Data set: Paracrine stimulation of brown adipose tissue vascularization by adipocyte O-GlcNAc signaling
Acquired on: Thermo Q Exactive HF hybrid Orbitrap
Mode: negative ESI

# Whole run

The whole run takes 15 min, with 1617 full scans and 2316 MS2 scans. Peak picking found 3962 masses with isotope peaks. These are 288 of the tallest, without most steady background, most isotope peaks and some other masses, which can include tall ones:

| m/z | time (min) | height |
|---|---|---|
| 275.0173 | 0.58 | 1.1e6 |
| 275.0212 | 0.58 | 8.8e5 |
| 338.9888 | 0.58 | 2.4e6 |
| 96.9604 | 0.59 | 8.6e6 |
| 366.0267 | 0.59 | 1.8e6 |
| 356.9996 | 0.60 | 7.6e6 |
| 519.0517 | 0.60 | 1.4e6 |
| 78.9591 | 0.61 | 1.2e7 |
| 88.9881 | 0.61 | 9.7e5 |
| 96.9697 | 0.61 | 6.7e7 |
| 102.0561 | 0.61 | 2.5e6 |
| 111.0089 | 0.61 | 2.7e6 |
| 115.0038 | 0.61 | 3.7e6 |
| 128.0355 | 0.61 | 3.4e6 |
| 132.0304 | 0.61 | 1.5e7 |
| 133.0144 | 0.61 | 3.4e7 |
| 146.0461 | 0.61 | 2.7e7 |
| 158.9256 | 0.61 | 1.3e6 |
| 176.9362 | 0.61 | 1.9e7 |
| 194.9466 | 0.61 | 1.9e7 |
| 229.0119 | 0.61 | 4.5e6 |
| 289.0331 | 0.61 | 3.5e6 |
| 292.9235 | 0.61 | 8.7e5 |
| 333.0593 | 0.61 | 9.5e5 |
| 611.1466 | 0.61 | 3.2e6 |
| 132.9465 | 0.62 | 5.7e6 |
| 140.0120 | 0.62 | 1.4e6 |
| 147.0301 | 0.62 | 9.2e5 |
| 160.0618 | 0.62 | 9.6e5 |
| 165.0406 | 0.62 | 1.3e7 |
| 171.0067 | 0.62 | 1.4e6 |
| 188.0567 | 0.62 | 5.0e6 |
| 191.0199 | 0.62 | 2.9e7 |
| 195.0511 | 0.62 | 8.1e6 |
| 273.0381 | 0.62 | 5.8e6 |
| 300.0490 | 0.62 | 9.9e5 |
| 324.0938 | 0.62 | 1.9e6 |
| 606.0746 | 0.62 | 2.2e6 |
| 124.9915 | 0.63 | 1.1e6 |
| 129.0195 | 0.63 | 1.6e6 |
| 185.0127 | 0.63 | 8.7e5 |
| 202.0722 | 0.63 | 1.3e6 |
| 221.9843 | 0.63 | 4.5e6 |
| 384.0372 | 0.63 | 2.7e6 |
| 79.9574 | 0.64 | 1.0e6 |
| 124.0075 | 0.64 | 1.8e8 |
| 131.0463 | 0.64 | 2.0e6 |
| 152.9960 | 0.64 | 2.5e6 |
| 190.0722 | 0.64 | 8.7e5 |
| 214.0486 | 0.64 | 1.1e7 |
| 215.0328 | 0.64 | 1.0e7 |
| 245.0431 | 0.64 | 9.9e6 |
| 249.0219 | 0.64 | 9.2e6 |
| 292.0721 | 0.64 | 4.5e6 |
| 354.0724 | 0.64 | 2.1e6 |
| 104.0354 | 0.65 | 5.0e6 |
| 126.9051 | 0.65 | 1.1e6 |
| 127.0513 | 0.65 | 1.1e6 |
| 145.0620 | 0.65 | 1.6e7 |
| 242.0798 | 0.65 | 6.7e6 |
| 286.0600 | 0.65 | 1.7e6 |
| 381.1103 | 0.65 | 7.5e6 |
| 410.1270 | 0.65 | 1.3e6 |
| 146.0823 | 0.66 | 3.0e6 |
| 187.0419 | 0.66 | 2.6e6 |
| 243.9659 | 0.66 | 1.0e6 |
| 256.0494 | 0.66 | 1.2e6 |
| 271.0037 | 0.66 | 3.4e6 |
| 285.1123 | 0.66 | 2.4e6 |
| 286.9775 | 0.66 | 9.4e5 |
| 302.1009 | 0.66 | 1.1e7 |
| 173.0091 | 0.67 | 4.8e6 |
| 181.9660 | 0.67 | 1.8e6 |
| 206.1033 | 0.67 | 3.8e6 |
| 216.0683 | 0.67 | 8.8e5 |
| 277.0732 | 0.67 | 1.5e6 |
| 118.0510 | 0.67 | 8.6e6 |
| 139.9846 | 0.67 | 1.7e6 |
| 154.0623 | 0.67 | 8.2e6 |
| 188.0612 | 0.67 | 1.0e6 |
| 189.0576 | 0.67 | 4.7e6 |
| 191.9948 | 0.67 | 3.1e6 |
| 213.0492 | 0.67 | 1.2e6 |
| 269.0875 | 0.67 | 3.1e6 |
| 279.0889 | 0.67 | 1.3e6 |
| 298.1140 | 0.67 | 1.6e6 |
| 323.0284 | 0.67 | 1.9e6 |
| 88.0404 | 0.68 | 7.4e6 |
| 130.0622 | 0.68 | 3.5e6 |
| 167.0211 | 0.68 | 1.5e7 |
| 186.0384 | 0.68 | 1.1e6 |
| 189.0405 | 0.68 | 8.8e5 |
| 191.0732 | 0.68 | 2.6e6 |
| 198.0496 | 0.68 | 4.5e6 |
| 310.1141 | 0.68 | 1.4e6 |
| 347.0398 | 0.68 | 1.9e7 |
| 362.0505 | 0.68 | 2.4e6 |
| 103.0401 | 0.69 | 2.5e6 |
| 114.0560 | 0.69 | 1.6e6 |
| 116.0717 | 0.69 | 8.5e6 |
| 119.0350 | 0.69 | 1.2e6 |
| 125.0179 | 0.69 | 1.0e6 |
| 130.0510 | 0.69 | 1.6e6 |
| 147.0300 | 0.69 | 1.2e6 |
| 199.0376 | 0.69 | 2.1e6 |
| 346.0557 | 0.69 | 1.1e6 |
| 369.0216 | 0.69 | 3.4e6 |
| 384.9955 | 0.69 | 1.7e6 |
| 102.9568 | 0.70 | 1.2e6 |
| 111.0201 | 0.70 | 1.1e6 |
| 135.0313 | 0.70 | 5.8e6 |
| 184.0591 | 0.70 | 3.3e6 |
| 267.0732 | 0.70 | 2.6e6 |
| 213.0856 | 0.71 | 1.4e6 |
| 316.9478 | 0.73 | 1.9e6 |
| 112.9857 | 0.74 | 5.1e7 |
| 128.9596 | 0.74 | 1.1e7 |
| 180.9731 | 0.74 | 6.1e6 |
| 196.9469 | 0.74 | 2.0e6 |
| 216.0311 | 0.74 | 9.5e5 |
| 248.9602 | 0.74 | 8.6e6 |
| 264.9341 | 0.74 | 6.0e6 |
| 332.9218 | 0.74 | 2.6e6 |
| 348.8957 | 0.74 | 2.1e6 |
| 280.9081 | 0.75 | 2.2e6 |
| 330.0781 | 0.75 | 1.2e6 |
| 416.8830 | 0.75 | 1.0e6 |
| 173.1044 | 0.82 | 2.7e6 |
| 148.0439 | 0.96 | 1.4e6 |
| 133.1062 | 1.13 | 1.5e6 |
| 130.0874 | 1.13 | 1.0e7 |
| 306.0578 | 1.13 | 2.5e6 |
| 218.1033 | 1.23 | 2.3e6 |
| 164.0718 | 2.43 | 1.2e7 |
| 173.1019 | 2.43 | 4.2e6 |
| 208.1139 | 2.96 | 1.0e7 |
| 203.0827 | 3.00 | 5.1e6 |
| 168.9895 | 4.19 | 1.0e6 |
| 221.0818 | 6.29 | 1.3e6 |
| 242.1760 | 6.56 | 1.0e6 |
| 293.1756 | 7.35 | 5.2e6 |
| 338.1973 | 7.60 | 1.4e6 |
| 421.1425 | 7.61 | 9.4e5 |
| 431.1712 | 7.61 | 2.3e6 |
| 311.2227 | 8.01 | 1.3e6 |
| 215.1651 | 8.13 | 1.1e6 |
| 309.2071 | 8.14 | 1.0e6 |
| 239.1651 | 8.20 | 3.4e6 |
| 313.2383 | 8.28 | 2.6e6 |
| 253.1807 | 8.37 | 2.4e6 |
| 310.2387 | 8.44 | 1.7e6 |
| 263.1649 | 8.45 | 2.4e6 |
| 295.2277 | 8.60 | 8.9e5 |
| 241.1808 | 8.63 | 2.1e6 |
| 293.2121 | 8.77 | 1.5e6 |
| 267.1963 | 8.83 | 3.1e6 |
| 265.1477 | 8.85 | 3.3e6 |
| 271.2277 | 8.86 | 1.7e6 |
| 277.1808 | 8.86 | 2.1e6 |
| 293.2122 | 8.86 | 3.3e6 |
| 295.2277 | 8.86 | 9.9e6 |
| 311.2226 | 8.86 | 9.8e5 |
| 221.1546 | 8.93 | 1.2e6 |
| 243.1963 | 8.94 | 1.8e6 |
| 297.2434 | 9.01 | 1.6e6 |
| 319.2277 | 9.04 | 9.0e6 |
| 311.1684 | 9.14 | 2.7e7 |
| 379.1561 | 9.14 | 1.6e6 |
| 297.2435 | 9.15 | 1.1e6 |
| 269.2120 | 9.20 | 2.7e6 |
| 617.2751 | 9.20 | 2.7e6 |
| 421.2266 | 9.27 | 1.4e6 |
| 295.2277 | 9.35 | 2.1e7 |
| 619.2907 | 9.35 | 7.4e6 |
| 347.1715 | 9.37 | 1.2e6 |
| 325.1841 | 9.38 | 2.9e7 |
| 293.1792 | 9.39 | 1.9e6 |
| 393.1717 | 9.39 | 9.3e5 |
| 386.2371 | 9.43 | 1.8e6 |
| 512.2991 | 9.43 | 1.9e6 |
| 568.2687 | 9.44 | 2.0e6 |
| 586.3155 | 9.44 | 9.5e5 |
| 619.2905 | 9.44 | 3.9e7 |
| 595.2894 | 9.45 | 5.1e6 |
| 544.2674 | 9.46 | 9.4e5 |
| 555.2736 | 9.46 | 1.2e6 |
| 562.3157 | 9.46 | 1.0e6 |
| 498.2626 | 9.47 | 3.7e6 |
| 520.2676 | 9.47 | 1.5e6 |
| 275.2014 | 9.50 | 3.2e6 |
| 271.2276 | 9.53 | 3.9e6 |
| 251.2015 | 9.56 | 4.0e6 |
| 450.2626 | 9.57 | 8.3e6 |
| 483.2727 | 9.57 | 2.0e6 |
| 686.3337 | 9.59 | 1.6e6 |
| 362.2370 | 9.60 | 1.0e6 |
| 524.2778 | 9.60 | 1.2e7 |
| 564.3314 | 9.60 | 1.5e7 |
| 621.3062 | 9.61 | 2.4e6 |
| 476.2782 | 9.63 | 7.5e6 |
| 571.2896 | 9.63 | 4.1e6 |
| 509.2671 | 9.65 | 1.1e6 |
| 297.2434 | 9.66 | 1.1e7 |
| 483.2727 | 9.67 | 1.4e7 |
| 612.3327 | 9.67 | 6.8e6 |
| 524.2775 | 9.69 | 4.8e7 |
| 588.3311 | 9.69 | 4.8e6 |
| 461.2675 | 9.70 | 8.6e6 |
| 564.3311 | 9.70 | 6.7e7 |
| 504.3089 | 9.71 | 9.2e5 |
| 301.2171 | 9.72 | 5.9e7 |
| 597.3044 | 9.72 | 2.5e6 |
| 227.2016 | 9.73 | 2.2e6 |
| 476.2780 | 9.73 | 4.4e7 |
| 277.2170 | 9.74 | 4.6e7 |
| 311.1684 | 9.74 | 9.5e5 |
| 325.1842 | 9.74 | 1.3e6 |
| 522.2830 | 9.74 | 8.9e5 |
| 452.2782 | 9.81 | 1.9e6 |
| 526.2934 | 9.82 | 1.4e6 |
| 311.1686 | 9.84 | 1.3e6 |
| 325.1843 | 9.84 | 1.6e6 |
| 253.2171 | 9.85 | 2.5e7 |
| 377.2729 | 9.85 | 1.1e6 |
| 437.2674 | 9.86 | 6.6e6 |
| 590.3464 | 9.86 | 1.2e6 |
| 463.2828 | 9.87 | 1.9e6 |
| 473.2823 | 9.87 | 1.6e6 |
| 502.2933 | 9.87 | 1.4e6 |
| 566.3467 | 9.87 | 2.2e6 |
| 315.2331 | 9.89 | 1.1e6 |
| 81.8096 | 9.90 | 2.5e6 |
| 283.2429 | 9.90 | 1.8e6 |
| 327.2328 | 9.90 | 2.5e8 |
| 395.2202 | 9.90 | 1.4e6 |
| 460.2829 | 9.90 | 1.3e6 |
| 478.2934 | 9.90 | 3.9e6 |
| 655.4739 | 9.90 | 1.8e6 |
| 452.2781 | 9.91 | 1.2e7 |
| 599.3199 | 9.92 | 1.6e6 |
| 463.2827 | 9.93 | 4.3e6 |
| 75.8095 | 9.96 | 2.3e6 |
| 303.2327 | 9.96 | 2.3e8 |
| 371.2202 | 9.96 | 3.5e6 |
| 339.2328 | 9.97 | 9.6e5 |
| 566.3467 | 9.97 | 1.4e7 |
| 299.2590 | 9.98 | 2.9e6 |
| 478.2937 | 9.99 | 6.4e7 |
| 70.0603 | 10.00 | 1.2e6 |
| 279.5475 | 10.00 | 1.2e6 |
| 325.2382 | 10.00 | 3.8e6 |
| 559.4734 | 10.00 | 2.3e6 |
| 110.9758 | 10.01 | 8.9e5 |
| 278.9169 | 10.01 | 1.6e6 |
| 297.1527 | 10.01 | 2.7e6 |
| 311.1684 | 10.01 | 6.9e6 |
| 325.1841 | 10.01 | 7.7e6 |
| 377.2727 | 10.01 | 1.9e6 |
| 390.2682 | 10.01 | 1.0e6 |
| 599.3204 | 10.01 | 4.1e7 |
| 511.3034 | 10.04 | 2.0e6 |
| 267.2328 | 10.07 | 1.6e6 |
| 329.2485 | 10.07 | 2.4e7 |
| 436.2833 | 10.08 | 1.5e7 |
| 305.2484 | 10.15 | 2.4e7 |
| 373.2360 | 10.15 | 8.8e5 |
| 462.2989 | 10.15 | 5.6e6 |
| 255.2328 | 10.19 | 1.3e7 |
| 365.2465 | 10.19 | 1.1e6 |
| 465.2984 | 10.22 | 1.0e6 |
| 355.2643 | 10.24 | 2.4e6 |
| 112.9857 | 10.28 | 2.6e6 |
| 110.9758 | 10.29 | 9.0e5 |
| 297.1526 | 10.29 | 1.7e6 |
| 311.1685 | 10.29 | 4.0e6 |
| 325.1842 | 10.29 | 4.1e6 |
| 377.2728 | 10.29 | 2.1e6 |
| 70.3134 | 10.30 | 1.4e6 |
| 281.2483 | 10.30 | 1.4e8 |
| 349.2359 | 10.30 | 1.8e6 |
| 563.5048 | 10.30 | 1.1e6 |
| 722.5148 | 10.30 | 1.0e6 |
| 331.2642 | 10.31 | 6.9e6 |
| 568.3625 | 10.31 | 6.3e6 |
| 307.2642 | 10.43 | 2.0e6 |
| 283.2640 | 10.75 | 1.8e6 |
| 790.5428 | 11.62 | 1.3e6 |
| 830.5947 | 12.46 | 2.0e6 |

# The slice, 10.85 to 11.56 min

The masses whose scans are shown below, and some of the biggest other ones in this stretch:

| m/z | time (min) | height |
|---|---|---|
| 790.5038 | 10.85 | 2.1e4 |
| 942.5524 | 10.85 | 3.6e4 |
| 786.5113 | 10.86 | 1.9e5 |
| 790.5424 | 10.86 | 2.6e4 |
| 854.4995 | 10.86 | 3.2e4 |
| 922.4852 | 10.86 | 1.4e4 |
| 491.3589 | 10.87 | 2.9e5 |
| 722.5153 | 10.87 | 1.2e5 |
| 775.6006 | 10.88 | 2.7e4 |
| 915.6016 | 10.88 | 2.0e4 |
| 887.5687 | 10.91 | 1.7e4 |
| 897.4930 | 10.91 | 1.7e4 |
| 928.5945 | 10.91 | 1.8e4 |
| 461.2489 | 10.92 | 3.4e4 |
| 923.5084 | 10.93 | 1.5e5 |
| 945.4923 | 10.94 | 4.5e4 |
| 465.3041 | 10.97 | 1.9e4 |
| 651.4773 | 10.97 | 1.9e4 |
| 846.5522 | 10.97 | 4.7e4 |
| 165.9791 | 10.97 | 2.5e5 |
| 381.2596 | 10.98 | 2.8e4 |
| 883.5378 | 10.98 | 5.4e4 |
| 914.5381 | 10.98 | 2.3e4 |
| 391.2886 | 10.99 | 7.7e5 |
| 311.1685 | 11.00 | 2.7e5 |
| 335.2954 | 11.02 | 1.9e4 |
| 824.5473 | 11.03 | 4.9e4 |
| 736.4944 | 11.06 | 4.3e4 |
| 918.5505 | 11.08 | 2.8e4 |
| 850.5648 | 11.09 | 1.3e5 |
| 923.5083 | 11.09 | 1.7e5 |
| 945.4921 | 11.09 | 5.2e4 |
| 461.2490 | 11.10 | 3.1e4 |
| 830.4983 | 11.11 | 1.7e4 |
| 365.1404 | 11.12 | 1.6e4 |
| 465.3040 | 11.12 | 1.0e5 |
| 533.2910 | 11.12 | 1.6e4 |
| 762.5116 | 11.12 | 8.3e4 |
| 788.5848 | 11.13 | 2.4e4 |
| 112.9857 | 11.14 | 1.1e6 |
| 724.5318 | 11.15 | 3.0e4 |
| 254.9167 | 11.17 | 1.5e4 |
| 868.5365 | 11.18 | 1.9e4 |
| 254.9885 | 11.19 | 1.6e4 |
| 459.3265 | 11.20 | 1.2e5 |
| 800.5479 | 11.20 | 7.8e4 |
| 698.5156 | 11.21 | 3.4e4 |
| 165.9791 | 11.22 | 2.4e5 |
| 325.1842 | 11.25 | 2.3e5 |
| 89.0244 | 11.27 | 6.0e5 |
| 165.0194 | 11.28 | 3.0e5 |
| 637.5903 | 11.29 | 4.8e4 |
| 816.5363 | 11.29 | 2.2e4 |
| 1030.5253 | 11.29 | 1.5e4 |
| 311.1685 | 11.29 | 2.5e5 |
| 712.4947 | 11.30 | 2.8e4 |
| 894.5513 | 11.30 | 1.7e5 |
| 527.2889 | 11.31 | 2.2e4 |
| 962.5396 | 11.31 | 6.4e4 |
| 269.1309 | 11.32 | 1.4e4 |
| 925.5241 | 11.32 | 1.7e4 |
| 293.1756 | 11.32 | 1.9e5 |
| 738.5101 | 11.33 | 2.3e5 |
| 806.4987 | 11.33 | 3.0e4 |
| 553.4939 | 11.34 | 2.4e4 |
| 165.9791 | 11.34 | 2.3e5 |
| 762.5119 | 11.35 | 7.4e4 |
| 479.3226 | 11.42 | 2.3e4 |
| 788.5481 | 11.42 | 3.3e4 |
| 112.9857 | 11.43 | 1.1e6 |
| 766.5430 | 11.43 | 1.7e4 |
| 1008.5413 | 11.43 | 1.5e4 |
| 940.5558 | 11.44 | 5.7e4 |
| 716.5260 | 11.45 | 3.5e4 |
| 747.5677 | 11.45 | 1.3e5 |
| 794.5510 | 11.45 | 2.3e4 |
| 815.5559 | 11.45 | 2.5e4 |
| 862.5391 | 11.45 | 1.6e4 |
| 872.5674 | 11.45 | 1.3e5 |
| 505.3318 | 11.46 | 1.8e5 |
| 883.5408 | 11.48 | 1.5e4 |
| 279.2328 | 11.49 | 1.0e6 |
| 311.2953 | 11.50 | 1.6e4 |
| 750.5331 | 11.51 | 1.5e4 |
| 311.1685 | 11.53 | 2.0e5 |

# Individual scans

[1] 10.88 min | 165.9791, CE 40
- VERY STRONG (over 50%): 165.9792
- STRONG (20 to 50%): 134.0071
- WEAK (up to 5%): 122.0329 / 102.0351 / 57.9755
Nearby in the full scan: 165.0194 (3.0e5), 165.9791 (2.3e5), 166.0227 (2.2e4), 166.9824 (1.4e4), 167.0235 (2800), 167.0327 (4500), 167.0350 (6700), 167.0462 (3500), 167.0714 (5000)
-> 2-Mercaptobenzothiazole, Sc1nc2ccccc2s1; C7H5NS2, [M-H]-. No standard was run. Class: Benzothiazoles.
Chance of each structure for C7H5NS2 [M-H]-:
2-Mercaptobenzothiazole, Sc1nc2ccccc2s1 (0.93)
something else (0.07)
Assigned peaks:
m/z 57.9755 CNS-
m/z 102.0351 C7H4N- (loss of S2)
m/z 134.0071 C7H4NS- (loss of S)
m/z 165.9792 C7H4NS2- precursor

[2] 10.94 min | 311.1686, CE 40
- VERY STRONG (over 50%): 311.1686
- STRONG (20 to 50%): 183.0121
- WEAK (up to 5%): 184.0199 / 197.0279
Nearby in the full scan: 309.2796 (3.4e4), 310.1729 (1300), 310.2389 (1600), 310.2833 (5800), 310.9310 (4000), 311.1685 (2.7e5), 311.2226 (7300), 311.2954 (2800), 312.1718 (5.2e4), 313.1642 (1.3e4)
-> Ion C17H27O3S-, likely [M-H]- of C17H28O3S; structure open.
Chance of each structure for C17H28O3S [M-H]-:
4-undecan-3-ylbenzenesulfonic acid, CCCCCCCCC(CC)c1ccc(S(=O)(=O)O)cc1 (0.13)
4-undecan-6-ylbenzenesulfonic acid, CCCCCC(CCCCC)c1ccc(S(=O)(=O)O)cc1 (0.11)
C11-LAS, CCCCCCC(CCCC)c1ccc(S(=O)(=O)O)cc1 (0.07)
4-undecan-2-ylbenzenesulfonic acid, CCCCCCCCCC(C)c1ccc(S(=O)(=O)O)cc1 (0.07)
something else (0.62)
Assigned peaks:
m/z 183.0121 C8H7O3S-
m/z 311.1686 C17H27O3S- precursor

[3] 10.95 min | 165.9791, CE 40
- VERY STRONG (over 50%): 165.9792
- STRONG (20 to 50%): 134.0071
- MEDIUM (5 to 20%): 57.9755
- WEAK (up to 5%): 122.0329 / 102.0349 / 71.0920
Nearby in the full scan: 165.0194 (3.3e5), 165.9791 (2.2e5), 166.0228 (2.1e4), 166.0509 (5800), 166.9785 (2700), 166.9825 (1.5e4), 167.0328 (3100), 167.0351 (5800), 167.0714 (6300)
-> 2-Mercaptobenzothiazole, Sc1nc2ccccc2s1; C7H5NS2, [M-H]-. No standard was run.
Chance of each structure for C7H5NS2 [M-H]-:
2-Mercaptobenzothiazole, Sc1nc2ccccc2s1 (0.93)
something else (0.07)
Assigned peaks:
m/z 57.9755 CNS-
m/z 102.0349 C7H4N- (loss of S2)
m/z 134.0071 C7H4NS- (loss of S)
m/z 165.9792 C7H4NS2- precursor

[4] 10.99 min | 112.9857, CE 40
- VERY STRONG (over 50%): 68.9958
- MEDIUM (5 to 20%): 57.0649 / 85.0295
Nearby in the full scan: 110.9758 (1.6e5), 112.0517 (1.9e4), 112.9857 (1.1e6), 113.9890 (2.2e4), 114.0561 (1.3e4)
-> Composition C2F3O2-; not identified further.
Assigned peaks:
m/z 68.9958 CF3- (loss of CO2)

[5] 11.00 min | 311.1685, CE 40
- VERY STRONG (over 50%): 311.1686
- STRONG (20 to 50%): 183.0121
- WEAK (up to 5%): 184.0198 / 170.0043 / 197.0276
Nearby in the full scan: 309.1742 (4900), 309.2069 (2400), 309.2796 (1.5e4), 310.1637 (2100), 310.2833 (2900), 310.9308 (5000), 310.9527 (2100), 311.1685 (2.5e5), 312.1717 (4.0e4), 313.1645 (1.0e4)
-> Ion C17H27O3S-, likely [M-H]- of C17H28O3S; structure open. Class: Benzene and substituted derivatives.
Chance of each structure for C17H28O3S [M-H]-:
4-undecan-3-ylbenzenesulfonic acid, CCCCCCCCC(CC)c1ccc(S(=O)(=O)O)cc1 (0.13)
4-undecan-6-ylbenzenesulfonic acid, CCCCCC(CCCCC)c1ccc(S(=O)(=O)O)cc1 (0.11)
C11-LAS, CCCCCCC(CCCC)c1ccc(S(=O)(=O)O)cc1 (0.07)
4-undecan-2-ylbenzenesulfonic acid, CCCCCCCCCC(C)c1ccc(S(=O)(=O)O)cc1 (0.07)
something else (0.62)
Assigned peaks:
m/z 183.0121 C8H7O3S-
m/z 197.0276 C9H9O3S-
m/z 311.1686 C17H27O3S- precursor

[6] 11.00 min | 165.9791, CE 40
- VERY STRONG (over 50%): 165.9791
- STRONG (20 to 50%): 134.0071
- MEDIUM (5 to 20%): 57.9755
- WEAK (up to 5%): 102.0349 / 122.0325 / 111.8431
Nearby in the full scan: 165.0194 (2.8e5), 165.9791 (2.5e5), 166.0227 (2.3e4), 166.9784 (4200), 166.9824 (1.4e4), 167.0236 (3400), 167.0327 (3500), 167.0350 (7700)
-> 2-Mercaptobenzothiazole, Sc1nc2ccccc2s1; C7H5NS2, [M-H]-. No standard was run.
Chance of each structure for C7H5NS2 [M-H]-:
2-Mercaptobenzothiazole, Sc1nc2ccccc2s1 (0.93)
something else (0.07)
Assigned peaks:
m/z 57.9755 CNS-
m/z 102.0349 C7H4N- (loss of S2)
m/z 134.0071 C7H4NS- (loss of S)
m/z 165.9791 C7H4NS2- precursor

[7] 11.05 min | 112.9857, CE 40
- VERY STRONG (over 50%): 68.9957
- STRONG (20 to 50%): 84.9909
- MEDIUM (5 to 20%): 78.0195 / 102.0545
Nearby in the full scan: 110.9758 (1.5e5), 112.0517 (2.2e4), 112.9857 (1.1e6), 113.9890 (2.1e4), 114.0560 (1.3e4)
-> Composition C2F3O2-; not identified further.
Assigned peaks:
m/z 68.9957 CF3- (loss of CO2)
m/z 84.9909 CF3O- (loss of CO)

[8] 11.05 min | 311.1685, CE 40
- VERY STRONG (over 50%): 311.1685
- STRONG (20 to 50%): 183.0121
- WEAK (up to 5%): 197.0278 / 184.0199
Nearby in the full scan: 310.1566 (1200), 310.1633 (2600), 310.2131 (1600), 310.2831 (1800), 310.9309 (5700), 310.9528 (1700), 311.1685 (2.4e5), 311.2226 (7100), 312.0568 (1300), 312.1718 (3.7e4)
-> Ion C17H27O3S-, likely [M-H]- of C17H28O3S; structure open.
Chance of each structure for C17H28O3S [M-H]-:
4-undecan-3-ylbenzenesulfonic acid, CCCCCCCCC(CC)c1ccc(S(=O)(=O)O)cc1 (0.13)
4-undecan-6-ylbenzenesulfonic acid, CCCCCC(CCCCC)c1ccc(S(=O)(=O)O)cc1 (0.11)
C11-LAS, CCCCCCC(CCCC)c1ccc(S(=O)(=O)O)cc1 (0.07)
4-undecan-2-ylbenzenesulfonic acid, CCCCCCCCCC(C)c1ccc(S(=O)(=O)O)cc1 (0.07)
something else (0.62)
Assigned peaks:
m/z 183.0121 C8H7O3S-
m/z 197.0278 C9H9O3S-
m/z 311.1685 C17H27O3S- precursor

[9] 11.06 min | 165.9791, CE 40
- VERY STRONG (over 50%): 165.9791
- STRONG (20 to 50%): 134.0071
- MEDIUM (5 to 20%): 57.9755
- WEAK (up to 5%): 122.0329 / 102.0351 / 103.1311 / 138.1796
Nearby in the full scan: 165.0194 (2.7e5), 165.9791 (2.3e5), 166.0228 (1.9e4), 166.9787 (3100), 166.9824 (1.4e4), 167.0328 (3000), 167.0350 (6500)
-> 2-Mercaptobenzothiazole, Sc1nc2ccccc2s1; C7H5NS2, [M-H]-. No standard was run.
Chance of each structure for C7H5NS2 [M-H]-:
2-Mercaptobenzothiazole, Sc1nc2ccccc2s1 (0.93)
something else (0.07)
Assigned peaks:
m/z 57.9755 CNS-
m/z 102.0351 C7H4N- (loss of S2)
m/z 134.0071 C7H4NS- (loss of S)
m/z 165.9791 C7H4NS2- precursor

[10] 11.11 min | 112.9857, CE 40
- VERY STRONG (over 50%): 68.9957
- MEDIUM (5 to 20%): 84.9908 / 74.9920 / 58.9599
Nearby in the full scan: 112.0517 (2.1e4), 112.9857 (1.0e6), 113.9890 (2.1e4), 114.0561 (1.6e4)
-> Composition C2F3O2-; not identified further.
Assigned peaks:
m/z 68.9957 CF3- (loss of CO2)
m/z 84.9908 CF3O- (loss of CO)

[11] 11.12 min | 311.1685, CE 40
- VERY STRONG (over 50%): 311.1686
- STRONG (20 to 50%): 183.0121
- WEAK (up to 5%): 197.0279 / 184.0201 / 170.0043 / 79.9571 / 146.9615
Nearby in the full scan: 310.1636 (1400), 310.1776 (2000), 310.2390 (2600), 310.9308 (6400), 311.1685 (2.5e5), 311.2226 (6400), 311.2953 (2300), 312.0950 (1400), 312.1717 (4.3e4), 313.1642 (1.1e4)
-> Ion C17H27O3S-, likely [M-H]- of C17H28O3S; structure open.
Chance of each structure for C17H28O3S [M-H]-:
4-undecan-3-ylbenzenesulfonic acid, CCCCCCCCC(CC)c1ccc(S(=O)(=O)O)cc1 (0.13)
4-undecan-6-ylbenzenesulfonic acid, CCCCCC(CCCCC)c1ccc(S(=O)(=O)O)cc1 (0.11)
C11-LAS, CCCCCCC(CCCC)c1ccc(S(=O)(=O)O)cc1 (0.07)
4-undecan-2-ylbenzenesulfonic acid, CCCCCCCCCC(C)c1ccc(S(=O)(=O)O)cc1 (0.07)
something else (0.62)
Assigned peaks:
m/z 183.0121 C8H7O3S-
m/z 197.0279 C9H9O3S-
m/z 311.1686 C17H27O3S- precursor

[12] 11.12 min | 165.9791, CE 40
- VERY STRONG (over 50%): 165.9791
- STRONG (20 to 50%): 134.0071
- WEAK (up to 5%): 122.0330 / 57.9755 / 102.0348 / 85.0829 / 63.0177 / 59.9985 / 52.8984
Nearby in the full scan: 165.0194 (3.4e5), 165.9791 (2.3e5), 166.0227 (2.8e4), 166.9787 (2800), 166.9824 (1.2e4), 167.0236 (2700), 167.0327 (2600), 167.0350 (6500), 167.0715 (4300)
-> 2-Mercaptobenzothiazole, Sc1nc2ccccc2s1; C7H5NS2, [M-H]-. No standard was run.
Chance of each structure for C7H5NS2 [M-H]-:
2-Mercaptobenzothiazole, Sc1nc2ccccc2s1 (0.93)
something else (0.07)
Assigned peaks:
m/z 57.9755 CNS-
m/z 102.0348 C7H4N- (loss of S2)
m/z 134.0071 C7H4NS- (loss of S)
m/z 165.9791 C7H4NS2- precursor

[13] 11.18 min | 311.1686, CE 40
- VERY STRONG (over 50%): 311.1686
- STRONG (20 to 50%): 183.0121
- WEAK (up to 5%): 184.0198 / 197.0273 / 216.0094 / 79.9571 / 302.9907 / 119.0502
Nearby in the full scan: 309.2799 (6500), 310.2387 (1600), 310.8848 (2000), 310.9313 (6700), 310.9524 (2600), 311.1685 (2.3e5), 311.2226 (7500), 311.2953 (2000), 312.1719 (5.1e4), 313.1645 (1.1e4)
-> Ion C17H27O3S-, likely [M-H]- of C17H28O3S; structure open. Class: Benzene and substituted derivatives.
Chance of each structure for C17H28O3S [M-H]-:
4-undecan-3-ylbenzenesulfonic acid, CCCCCCCCC(CC)c1ccc(S(=O)(=O)O)cc1 (0.13)
4-undecan-6-ylbenzenesulfonic acid, CCCCCC(CCCCC)c1ccc(S(=O)(=O)O)cc1 (0.11)
C11-LAS, CCCCCCC(CCCC)c1ccc(S(=O)(=O)O)cc1 (0.07)
4-undecan-2-ylbenzenesulfonic acid, CCCCCCCCCC(C)c1ccc(S(=O)(=O)O)cc1 (0.07)
something else (0.62)
Assigned peaks:
m/z 183.0121 C8H7O3S-
m/z 197.0273 C9H9O3S-
m/z 311.1686 C17H27O3S- precursor

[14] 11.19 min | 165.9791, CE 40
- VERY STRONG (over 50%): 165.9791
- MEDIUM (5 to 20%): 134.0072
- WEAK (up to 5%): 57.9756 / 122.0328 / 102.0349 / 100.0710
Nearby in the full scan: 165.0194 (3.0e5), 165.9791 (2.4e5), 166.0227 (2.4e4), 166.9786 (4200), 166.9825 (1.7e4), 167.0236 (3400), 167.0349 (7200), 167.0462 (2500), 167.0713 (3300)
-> 2-Mercaptobenzothiazole, Sc1nc2ccccc2s1; C7H5NS2, [M-H]-. No standard was run.
Chance of each structure for C7H5NS2 [M-H]-:
2-Mercaptobenzothiazole, Sc1nc2ccccc2s1 (0.93)
something else (0.07)
Assigned peaks:
m/z 57.9756 CNS-
m/z 102.0349 C7H4N- (loss of S2)
m/z 134.0072 C7H4NS- (loss of S)
m/z 165.9791 C7H4NS2- precursor

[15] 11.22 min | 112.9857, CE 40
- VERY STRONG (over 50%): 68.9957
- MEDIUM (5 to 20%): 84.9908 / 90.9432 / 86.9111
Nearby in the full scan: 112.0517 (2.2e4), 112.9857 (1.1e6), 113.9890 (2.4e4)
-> Composition C2F3O2-; not identified further.
Assigned peaks:
m/z 68.9957 CF3- (loss of CO2)
m/z 84.9908 CF3O- (loss of CO)

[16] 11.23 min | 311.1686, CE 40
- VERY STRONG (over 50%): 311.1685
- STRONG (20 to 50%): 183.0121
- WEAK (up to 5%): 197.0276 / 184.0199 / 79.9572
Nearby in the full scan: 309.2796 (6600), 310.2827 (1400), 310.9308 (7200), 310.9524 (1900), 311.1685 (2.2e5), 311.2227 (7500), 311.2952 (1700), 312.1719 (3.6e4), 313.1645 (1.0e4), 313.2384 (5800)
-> Ion C17H27O3S-, likely [M-H]- of C17H28O3S; structure open.
Chance of each structure for C17H28O3S [M-H]-:
4-undecan-3-ylbenzenesulfonic acid, CCCCCCCCC(CC)c1ccc(S(=O)(=O)O)cc1 (0.13)
4-undecan-6-ylbenzenesulfonic acid, CCCCCC(CCCCC)c1ccc(S(=O)(=O)O)cc1 (0.11)
C11-LAS, CCCCCCC(CCCC)c1ccc(S(=O)(=O)O)cc1 (0.07)
4-undecan-2-ylbenzenesulfonic acid, CCCCCCCCCC(C)c1ccc(S(=O)(=O)O)cc1 (0.07)
something else (0.62)
Assigned peaks:
m/z 183.0121 C8H7O3S-
m/z 197.0276 C9H9O3S-
m/z 311.1685 C17H27O3S- precursor

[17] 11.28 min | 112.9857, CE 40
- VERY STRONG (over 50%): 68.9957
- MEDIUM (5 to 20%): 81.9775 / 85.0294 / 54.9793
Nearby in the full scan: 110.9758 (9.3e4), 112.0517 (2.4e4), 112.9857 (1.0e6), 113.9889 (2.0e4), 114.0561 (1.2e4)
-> Composition C2F3O2-; not identified further.
Assigned peaks:
m/z 68.9957 CF3- (loss of CO2)

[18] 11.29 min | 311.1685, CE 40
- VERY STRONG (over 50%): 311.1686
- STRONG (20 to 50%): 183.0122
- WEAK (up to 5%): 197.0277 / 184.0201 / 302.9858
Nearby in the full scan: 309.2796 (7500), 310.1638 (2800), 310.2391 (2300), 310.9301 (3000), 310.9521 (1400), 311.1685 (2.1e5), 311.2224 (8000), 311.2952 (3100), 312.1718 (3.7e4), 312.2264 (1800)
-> Ion C17H27O3S-, likely [M-H]- of C17H28O3S; structure open.
Chance of each structure for C17H28O3S [M-H]-:
4-undecan-3-ylbenzenesulfonic acid, CCCCCCCCC(CC)c1ccc(S(=O)(=O)O)cc1 (0.13)
4-undecan-6-ylbenzenesulfonic acid, CCCCCC(CCCCC)c1ccc(S(=O)(=O)O)cc1 (0.11)
C11-LAS, CCCCCCC(CCCC)c1ccc(S(=O)(=O)O)cc1 (0.07)
4-undecan-2-ylbenzenesulfonic acid, CCCCCCCCCC(C)c1ccc(S(=O)(=O)O)cc1 (0.07)
something else (0.62)
Assigned peaks:
m/z 183.0122 C8H7O3S-
m/z 197.0277 C9H9O3S-
m/z 311.1686 C17H27O3S- precursor

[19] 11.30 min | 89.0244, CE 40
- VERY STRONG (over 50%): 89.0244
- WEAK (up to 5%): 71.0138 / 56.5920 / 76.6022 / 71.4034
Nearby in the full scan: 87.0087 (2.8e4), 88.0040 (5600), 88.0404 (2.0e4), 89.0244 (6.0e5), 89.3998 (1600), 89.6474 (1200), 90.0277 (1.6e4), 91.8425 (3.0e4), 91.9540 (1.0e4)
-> Composition C3H5O3-; not identified further. This scan alone may not settle the call.

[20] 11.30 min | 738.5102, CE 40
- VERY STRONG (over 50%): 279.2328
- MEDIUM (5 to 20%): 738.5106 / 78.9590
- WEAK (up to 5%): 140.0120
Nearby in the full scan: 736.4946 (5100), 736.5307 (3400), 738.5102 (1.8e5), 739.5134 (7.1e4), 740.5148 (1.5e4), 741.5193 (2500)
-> phosphatidylethanolamine; PE 18:2_18:2; C41H74NO8P; [M-H]-.
Assigned peaks:
m/z 78.9590 O3P-
m/z 279.2328 C18H31O2-
m/z 738.5106 C41H73NO8P- precursor

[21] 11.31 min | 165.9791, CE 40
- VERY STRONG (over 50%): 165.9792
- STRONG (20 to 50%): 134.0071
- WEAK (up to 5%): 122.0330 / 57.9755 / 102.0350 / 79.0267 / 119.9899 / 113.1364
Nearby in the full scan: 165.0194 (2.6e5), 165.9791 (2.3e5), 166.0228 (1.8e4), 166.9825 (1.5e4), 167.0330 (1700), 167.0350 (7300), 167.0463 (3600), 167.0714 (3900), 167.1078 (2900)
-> 2-Mercaptobenzothiazole, Sc1nc2ccccc2s1; C7H5NS2, [M-H]-. No standard was run.
Chance of each structure for C7H5NS2 [M-H]-:
2-Mercaptobenzothiazole, Sc1nc2ccccc2s1 (0.93)
something else (0.07)
Assigned peaks:
m/z 57.9755 CNS-
m/z 102.0350 C7H4N- (loss of S2)
m/z 134.0071 C7H4NS- (loss of S)
m/z 165.9792 C7H4NS2- precursor

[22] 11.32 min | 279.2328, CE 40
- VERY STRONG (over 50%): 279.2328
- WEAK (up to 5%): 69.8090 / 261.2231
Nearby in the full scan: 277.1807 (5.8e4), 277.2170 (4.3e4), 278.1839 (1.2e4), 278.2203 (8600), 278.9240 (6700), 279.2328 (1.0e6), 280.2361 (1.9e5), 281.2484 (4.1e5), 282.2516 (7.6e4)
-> Best ion formula, uncertain: C18H31O2-. This scan alone may not settle the call.

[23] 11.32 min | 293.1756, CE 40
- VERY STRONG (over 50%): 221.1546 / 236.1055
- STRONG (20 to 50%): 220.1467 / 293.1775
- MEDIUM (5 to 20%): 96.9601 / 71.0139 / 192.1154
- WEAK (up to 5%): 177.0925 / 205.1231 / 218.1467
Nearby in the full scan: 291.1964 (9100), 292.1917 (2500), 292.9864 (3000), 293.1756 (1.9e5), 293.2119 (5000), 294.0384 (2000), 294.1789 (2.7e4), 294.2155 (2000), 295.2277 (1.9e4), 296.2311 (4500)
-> Likely CC(C)(C)C1=CC(O)(CCC(=O)O)C=C(C(C)(C)C)C1=O or a close isomer (C17H26O4, [M-H]-).
Chance of each structure for C17H26O4 [M-H]-:
CC(C)(C)C1=CC(O)(CCC(=O)O)C=C(C(C)(C)C)C1=O (0.43)
something else (0.57)
Assigned peaks:
m/z 71.0139 C3H3O2-
m/z 177.0925 C11H13O2-
m/z 205.1231 C13H17O2- (loss of C4H8O2)
m/z 220.1467 C14H20O2-•
m/z 221.1546 C14H21O2- (loss of C3H4O2)
m/z 236.1055 C13H16O4-•
m/z 293.1775 C17H25O4- precursor

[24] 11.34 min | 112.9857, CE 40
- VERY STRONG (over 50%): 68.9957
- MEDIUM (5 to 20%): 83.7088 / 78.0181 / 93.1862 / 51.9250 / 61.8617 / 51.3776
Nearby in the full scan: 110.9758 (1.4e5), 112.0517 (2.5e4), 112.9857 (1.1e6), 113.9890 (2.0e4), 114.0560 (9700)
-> Composition C2F3O2-; not identified further.
Assigned peaks:
m/z 68.9957 CF3- (loss of CO2)

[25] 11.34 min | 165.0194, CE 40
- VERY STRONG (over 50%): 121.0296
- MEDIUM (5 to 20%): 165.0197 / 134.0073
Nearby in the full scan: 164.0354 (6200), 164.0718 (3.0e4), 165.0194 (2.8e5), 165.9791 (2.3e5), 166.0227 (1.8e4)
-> Ion C8H5O4-, likely [M-H]- of C8H6O4; structure open.
Chance of each structure for C8H6O4 [M-H]-:
Terephthalic acid, O=C(O)c1ccc(C(=O)O)cc1 (0.34)
something else (0.66)
Assigned peaks:
m/z 121.0296 C7H5O2- (loss of CO2)
m/z 165.0197 C8H5O4- precursor

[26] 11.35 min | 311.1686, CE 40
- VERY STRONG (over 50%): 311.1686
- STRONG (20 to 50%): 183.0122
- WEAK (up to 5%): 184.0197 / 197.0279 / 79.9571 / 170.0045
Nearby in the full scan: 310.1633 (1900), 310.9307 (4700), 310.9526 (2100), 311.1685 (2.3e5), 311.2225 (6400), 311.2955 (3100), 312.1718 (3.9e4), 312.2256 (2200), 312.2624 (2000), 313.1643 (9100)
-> Ion C17H27O3S-, likely [M-H]- of C17H28O3S; structure open.
Chance of each structure for C17H28O3S [M-H]-:
4-undecan-3-ylbenzenesulfonic acid, CCCCCCCCC(CC)c1ccc(S(=O)(=O)O)cc1 (0.13)
4-undecan-6-ylbenzenesulfonic acid, CCCCCC(CCCCC)c1ccc(S(=O)(=O)O)cc1 (0.11)
C11-LAS, CCCCCCC(CCCC)c1ccc(S(=O)(=O)O)cc1 (0.07)
4-undecan-2-ylbenzenesulfonic acid, CCCCCCCCCC(C)c1ccc(S(=O)(=O)O)cc1 (0.07)
something else (0.62)
Assigned peaks:
m/z 183.0122 C8H7O3S-
m/z 197.0279 C9H9O3S-
m/z 311.1686 C17H27O3S- precursor

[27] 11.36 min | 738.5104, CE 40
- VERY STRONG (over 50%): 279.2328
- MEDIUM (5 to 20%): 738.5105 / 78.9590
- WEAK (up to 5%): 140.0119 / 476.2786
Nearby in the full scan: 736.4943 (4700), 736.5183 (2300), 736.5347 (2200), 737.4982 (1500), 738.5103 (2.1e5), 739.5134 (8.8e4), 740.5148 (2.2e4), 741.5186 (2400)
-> [M-H]- of PE 18:2_18:2, C41H74NO8P (rule-based lipid annotation). Double-bond positions are not determined.
Assigned peaks:
m/z 78.9590 O3P-
m/z 279.2328 C18H31O2-
m/z 738.5105 C41H73NO8P- precursor

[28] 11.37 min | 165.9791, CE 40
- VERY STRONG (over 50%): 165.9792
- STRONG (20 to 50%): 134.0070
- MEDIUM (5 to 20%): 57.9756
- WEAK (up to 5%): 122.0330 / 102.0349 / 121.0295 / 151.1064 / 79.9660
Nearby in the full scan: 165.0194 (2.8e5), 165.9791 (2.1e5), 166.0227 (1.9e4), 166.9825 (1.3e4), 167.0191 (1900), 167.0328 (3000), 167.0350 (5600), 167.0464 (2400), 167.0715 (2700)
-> 2-Mercaptobenzothiazole, Sc1nc2ccccc2s1; C7H5NS2, [M-H]-. No standard was run.
Chance of each structure for C7H5NS2 [M-H]-:
2-Mercaptobenzothiazole, Sc1nc2ccccc2s1 (0.93)
something else (0.07)
Assigned peaks:
m/z 57.9756 CNS-
m/z 102.0349 C7H4N- (loss of S2)
m/z 134.0070 C7H4NS- (loss of S)
m/z 165.9792 C7H4NS2- precursor

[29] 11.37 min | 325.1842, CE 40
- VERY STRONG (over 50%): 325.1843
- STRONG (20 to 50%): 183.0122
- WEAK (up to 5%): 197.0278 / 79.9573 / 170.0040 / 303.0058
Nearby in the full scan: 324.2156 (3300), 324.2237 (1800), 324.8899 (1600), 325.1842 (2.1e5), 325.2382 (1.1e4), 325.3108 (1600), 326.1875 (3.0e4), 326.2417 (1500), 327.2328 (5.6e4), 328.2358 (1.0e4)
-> Ion C18H29O3S-, likely [M-H]- of C18H30O3S; structure open.
Chance of each structure for C18H30O3S [M-H]-:
4-dodecan-3-ylbenzenesulfonic acid, CCCCCCCCCC(CC)c1ccc(S(=O)(=O)O)cc1 (0.15)
4-dodecan-6-ylbenzenesulfonic acid, CCCCCCC(CCCCC)c1ccc(S(=O)(=O)O)cc1 (0.12)
4-dodecan-2-ylbenzenesulfonic acid, CCCCCCCCCCC(C)c1ccc(S(=O)(=O)O)cc1 (0.06)
Dodecylbenzenesulfonic acid, CCCCCCCCCCCCc1ccc(S(=O)(=O)O)cc1 (0.05)
something else (0.62)
Assigned peaks:
m/z 183.0122 C8H7O3S-
m/z 197.0278 C9H9O3S-
m/z 325.1843 C18H29O3S- precursor

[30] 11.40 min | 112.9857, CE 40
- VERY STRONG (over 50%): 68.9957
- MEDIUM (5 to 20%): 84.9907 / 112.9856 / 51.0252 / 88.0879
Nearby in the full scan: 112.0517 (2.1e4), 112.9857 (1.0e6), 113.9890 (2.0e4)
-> Composition C2F3O2-; not identified further.
Assigned peaks:
m/z 68.9957 CF3- (loss of CO2)
m/z 84.9907 CF3O- (loss of CO)
m/z 112.9856 C2F3O2- precursor

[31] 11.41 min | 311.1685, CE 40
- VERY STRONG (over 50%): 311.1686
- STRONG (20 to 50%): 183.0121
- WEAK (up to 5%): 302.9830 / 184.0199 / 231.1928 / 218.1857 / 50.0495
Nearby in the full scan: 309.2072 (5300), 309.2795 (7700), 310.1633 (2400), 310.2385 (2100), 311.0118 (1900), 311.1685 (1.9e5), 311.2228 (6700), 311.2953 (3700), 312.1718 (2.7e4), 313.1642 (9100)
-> Ion C17H27O3S-, likely [M-H]- of C17H28O3S; structure open.
Chance of each structure for C17H28O3S [M-H]-:
4-undecan-3-ylbenzenesulfonic acid, CCCCCCCCC(CC)c1ccc(S(=O)(=O)O)cc1 (0.13)
4-undecan-6-ylbenzenesulfonic acid, CCCCCC(CCCCC)c1ccc(S(=O)(=O)O)cc1 (0.11)
C11-LAS, CCCCCCC(CCCC)c1ccc(S(=O)(=O)O)cc1 (0.07)
4-undecan-2-ylbenzenesulfonic acid, CCCCCCCCCC(C)c1ccc(S(=O)(=O)O)cc1 (0.07)
something else (0.62)
Assigned peaks:
m/z 183.0121 C8H7O3S-
m/z 311.1686 C17H27O3S- precursor

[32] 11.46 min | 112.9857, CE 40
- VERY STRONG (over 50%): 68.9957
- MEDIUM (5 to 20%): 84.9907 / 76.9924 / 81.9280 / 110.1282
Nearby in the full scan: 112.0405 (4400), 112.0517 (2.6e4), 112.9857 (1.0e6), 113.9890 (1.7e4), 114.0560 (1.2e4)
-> Composition C2F3O2-; not identified further.
Assigned peaks:
m/z 68.9957 CF3- (loss of CO2)
m/z 84.9907 CF3O- (loss of CO)

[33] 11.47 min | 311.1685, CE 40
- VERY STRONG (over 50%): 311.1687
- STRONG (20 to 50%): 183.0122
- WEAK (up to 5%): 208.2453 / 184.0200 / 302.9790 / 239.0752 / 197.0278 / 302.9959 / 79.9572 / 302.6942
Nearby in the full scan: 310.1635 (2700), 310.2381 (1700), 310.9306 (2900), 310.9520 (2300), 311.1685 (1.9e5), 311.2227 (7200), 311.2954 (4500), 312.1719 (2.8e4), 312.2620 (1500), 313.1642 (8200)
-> Ion C17H27O3S-, likely [M-H]- of C17H28O3S; structure open. Class: Benzene and substituted derivatives.
Chance of each structure for C17H28O3S [M-H]-:
4-undecan-3-ylbenzenesulfonic acid, CCCCCCCCC(CC)c1ccc(S(=O)(=O)O)cc1 (0.13)
4-undecan-6-ylbenzenesulfonic acid, CCCCCC(CCCCC)c1ccc(S(=O)(=O)O)cc1 (0.11)
C11-LAS, CCCCCCC(CCCC)c1ccc(S(=O)(=O)O)cc1 (0.07)
4-undecan-2-ylbenzenesulfonic acid, CCCCCCCCCC(C)c1ccc(S(=O)(=O)O)cc1 (0.07)
something else (0.62)
Assigned peaks:
m/z 183.0122 C8H7O3S-
m/z 197.0278 C9H9O3S-
m/z 239.0752 C12H15O3S- (loss of C5H12)
m/z 311.1687 C17H27O3S- precursor

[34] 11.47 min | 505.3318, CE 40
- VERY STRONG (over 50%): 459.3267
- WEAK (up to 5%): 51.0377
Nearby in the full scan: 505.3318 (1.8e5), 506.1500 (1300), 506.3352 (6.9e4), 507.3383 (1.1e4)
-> Best ion formula, uncertain: C33H45O4-.
Assigned peaks:
m/z 459.3267 C32H43O2- (loss of CH2O2)

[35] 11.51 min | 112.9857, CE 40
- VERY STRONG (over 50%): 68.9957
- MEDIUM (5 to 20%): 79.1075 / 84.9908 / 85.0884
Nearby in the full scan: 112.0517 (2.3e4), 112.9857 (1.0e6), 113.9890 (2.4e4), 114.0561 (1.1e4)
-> Composition C2F3O2-; not identified further.
Assigned peaks:
m/z 68.9957 CF3- (loss of CO2)
m/z 84.9908 CF3O- (loss of CO)

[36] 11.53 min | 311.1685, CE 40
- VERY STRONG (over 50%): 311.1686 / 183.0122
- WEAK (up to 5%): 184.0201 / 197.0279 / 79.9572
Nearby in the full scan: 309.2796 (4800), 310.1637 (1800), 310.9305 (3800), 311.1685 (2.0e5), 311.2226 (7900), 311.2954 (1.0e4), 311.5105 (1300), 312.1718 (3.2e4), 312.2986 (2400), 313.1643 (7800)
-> Ion C17H27O3S-, likely [M-H]- of C17H28O3S; structure open.
Chance of each structure for C17H28O3S [M-H]-:
4-undecan-3-ylbenzenesulfonic acid, CCCCCCCCC(CC)c1ccc(S(=O)(=O)O)cc1 (0.13)
4-undecan-6-ylbenzenesulfonic acid, CCCCCC(CCCCC)c1ccc(S(=O)(=O)O)cc1 (0.11)
C11-LAS, CCCCCCC(CCCC)c1ccc(S(=O)(=O)O)cc1 (0.07)
4-undecan-2-ylbenzenesulfonic acid, CCCCCCCCCC(C)c1ccc(S(=O)(=O)O)cc1 (0.07)
something else (0.62)
Assigned peaks:
m/z 183.0122 C8H7O3S-
m/z 197.0279 C9H9O3S-
m/z 311.1686 C17H27O3S- precursor

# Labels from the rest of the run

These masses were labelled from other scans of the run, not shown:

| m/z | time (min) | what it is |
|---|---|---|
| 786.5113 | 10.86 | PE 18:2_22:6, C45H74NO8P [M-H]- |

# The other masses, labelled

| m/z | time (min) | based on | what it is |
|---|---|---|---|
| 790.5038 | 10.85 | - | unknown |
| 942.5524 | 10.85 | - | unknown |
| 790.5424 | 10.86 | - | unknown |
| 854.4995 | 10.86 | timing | probably [M-H+HCOONa]- of the molecule that gives 786.5113 (PE 18:2_22:6) |
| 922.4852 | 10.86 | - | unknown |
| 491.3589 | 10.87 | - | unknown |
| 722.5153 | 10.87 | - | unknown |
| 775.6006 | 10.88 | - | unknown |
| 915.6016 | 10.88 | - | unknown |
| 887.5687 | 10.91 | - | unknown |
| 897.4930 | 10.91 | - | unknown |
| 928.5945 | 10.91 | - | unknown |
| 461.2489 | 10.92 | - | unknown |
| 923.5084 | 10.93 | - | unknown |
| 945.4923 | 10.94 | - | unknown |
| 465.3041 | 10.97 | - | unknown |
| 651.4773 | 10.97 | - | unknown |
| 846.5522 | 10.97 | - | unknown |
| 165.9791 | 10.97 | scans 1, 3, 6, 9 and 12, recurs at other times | 2-Mercaptobenzothiazole, C7H5NS2 [M-H]-, usually a lab contaminant (perhaps background, or a peak's tail) |
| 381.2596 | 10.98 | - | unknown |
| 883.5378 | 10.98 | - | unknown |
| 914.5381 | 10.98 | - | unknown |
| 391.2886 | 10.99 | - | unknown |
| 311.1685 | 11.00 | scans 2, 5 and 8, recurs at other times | probably C17H28O3S [M-H]- (perhaps background, or a peak's tail) |
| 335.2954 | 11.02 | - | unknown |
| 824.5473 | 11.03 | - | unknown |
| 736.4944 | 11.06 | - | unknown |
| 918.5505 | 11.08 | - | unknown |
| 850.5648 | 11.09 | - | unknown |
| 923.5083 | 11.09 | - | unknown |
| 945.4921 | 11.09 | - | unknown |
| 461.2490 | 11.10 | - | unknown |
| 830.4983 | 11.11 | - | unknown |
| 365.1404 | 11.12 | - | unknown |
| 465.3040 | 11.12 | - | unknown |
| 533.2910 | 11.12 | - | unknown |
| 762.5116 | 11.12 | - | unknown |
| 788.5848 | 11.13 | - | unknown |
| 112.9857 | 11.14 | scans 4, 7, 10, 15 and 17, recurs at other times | C2F3O2- (perhaps background, or a peak's tail) |
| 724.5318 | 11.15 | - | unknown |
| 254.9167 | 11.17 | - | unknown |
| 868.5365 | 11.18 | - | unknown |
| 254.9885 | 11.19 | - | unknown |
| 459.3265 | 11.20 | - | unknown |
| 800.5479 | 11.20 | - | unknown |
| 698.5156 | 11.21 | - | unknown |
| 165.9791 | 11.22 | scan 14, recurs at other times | 2-Mercaptobenzothiazole, C7H5NS2 [M-H]-, usually a lab contaminant (perhaps background, or a peak's tail) |
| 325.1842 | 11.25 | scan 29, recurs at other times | probably C18H30O3S [M-H]- (perhaps background, or a peak's tail) |
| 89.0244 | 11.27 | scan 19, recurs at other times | probably C3H5O3- (perhaps background, or a peak's tail) |
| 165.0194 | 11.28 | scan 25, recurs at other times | probably C8H6O4 [M-H]- (perhaps background, or a peak's tail) |
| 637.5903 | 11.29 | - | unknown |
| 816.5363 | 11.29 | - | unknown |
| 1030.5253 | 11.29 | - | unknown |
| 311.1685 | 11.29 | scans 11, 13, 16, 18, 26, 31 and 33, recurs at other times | probably C17H28O3S [M-H]- (perhaps background, or a peak's tail) |
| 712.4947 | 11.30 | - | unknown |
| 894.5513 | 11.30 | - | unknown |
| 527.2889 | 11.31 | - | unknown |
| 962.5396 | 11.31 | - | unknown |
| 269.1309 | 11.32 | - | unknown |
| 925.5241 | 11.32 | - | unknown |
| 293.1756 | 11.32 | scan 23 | likely CC(C)(C)C1=CC(O)(CCC(=O)O)C=C(C(C)(C)C)C1=O or an isomer, C17H26O4 [M-H]-, usually a lab contaminant |
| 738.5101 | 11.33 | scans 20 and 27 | PE 18:2_18:2, C41H74NO8P [M-H]- |
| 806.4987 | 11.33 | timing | probably [M-H+HCOONa]- of the molecule that gives 738.5101 (PE 18:2_18:2) |
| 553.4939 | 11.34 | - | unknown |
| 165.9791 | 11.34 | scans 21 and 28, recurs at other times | 2-Mercaptobenzothiazole, C7H5NS2 [M-H]-, usually a lab contaminant (perhaps background, or a peak's tail) |
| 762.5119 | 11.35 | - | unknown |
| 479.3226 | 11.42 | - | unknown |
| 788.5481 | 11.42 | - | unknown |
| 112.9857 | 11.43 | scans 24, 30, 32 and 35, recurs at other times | C2F3O2- (perhaps background, or a peak's tail) |
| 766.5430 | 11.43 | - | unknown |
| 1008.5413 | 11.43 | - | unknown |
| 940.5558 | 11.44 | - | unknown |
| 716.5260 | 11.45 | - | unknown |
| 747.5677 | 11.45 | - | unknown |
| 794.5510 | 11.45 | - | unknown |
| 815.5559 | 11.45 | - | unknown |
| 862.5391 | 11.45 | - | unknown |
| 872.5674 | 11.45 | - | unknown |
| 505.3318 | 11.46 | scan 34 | tentatively C33H45O4- |
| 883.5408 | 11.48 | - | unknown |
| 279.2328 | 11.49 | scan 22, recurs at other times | tentatively C18H31O2- (perhaps background, or a peak's tail) |
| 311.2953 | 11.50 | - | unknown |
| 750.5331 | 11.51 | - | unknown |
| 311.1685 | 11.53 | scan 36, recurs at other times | probably C17H28O3S [M-H]- (perhaps background, or a peak's tail) |

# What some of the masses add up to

- At 10.86 min, 2 masses probably come from one molecule, PE 18:2_22:6 (C45H74NO8P): 786.5113 [M-H]- and 854.4995 [M-H+HCOONa]-.
- At 11.33 min, 2 masses probably come from one molecule, PE 18:2_18:2 (C41H74NO8P): 738.5101 [M-H]- and 806.4987 [M-H+HCOONa]-.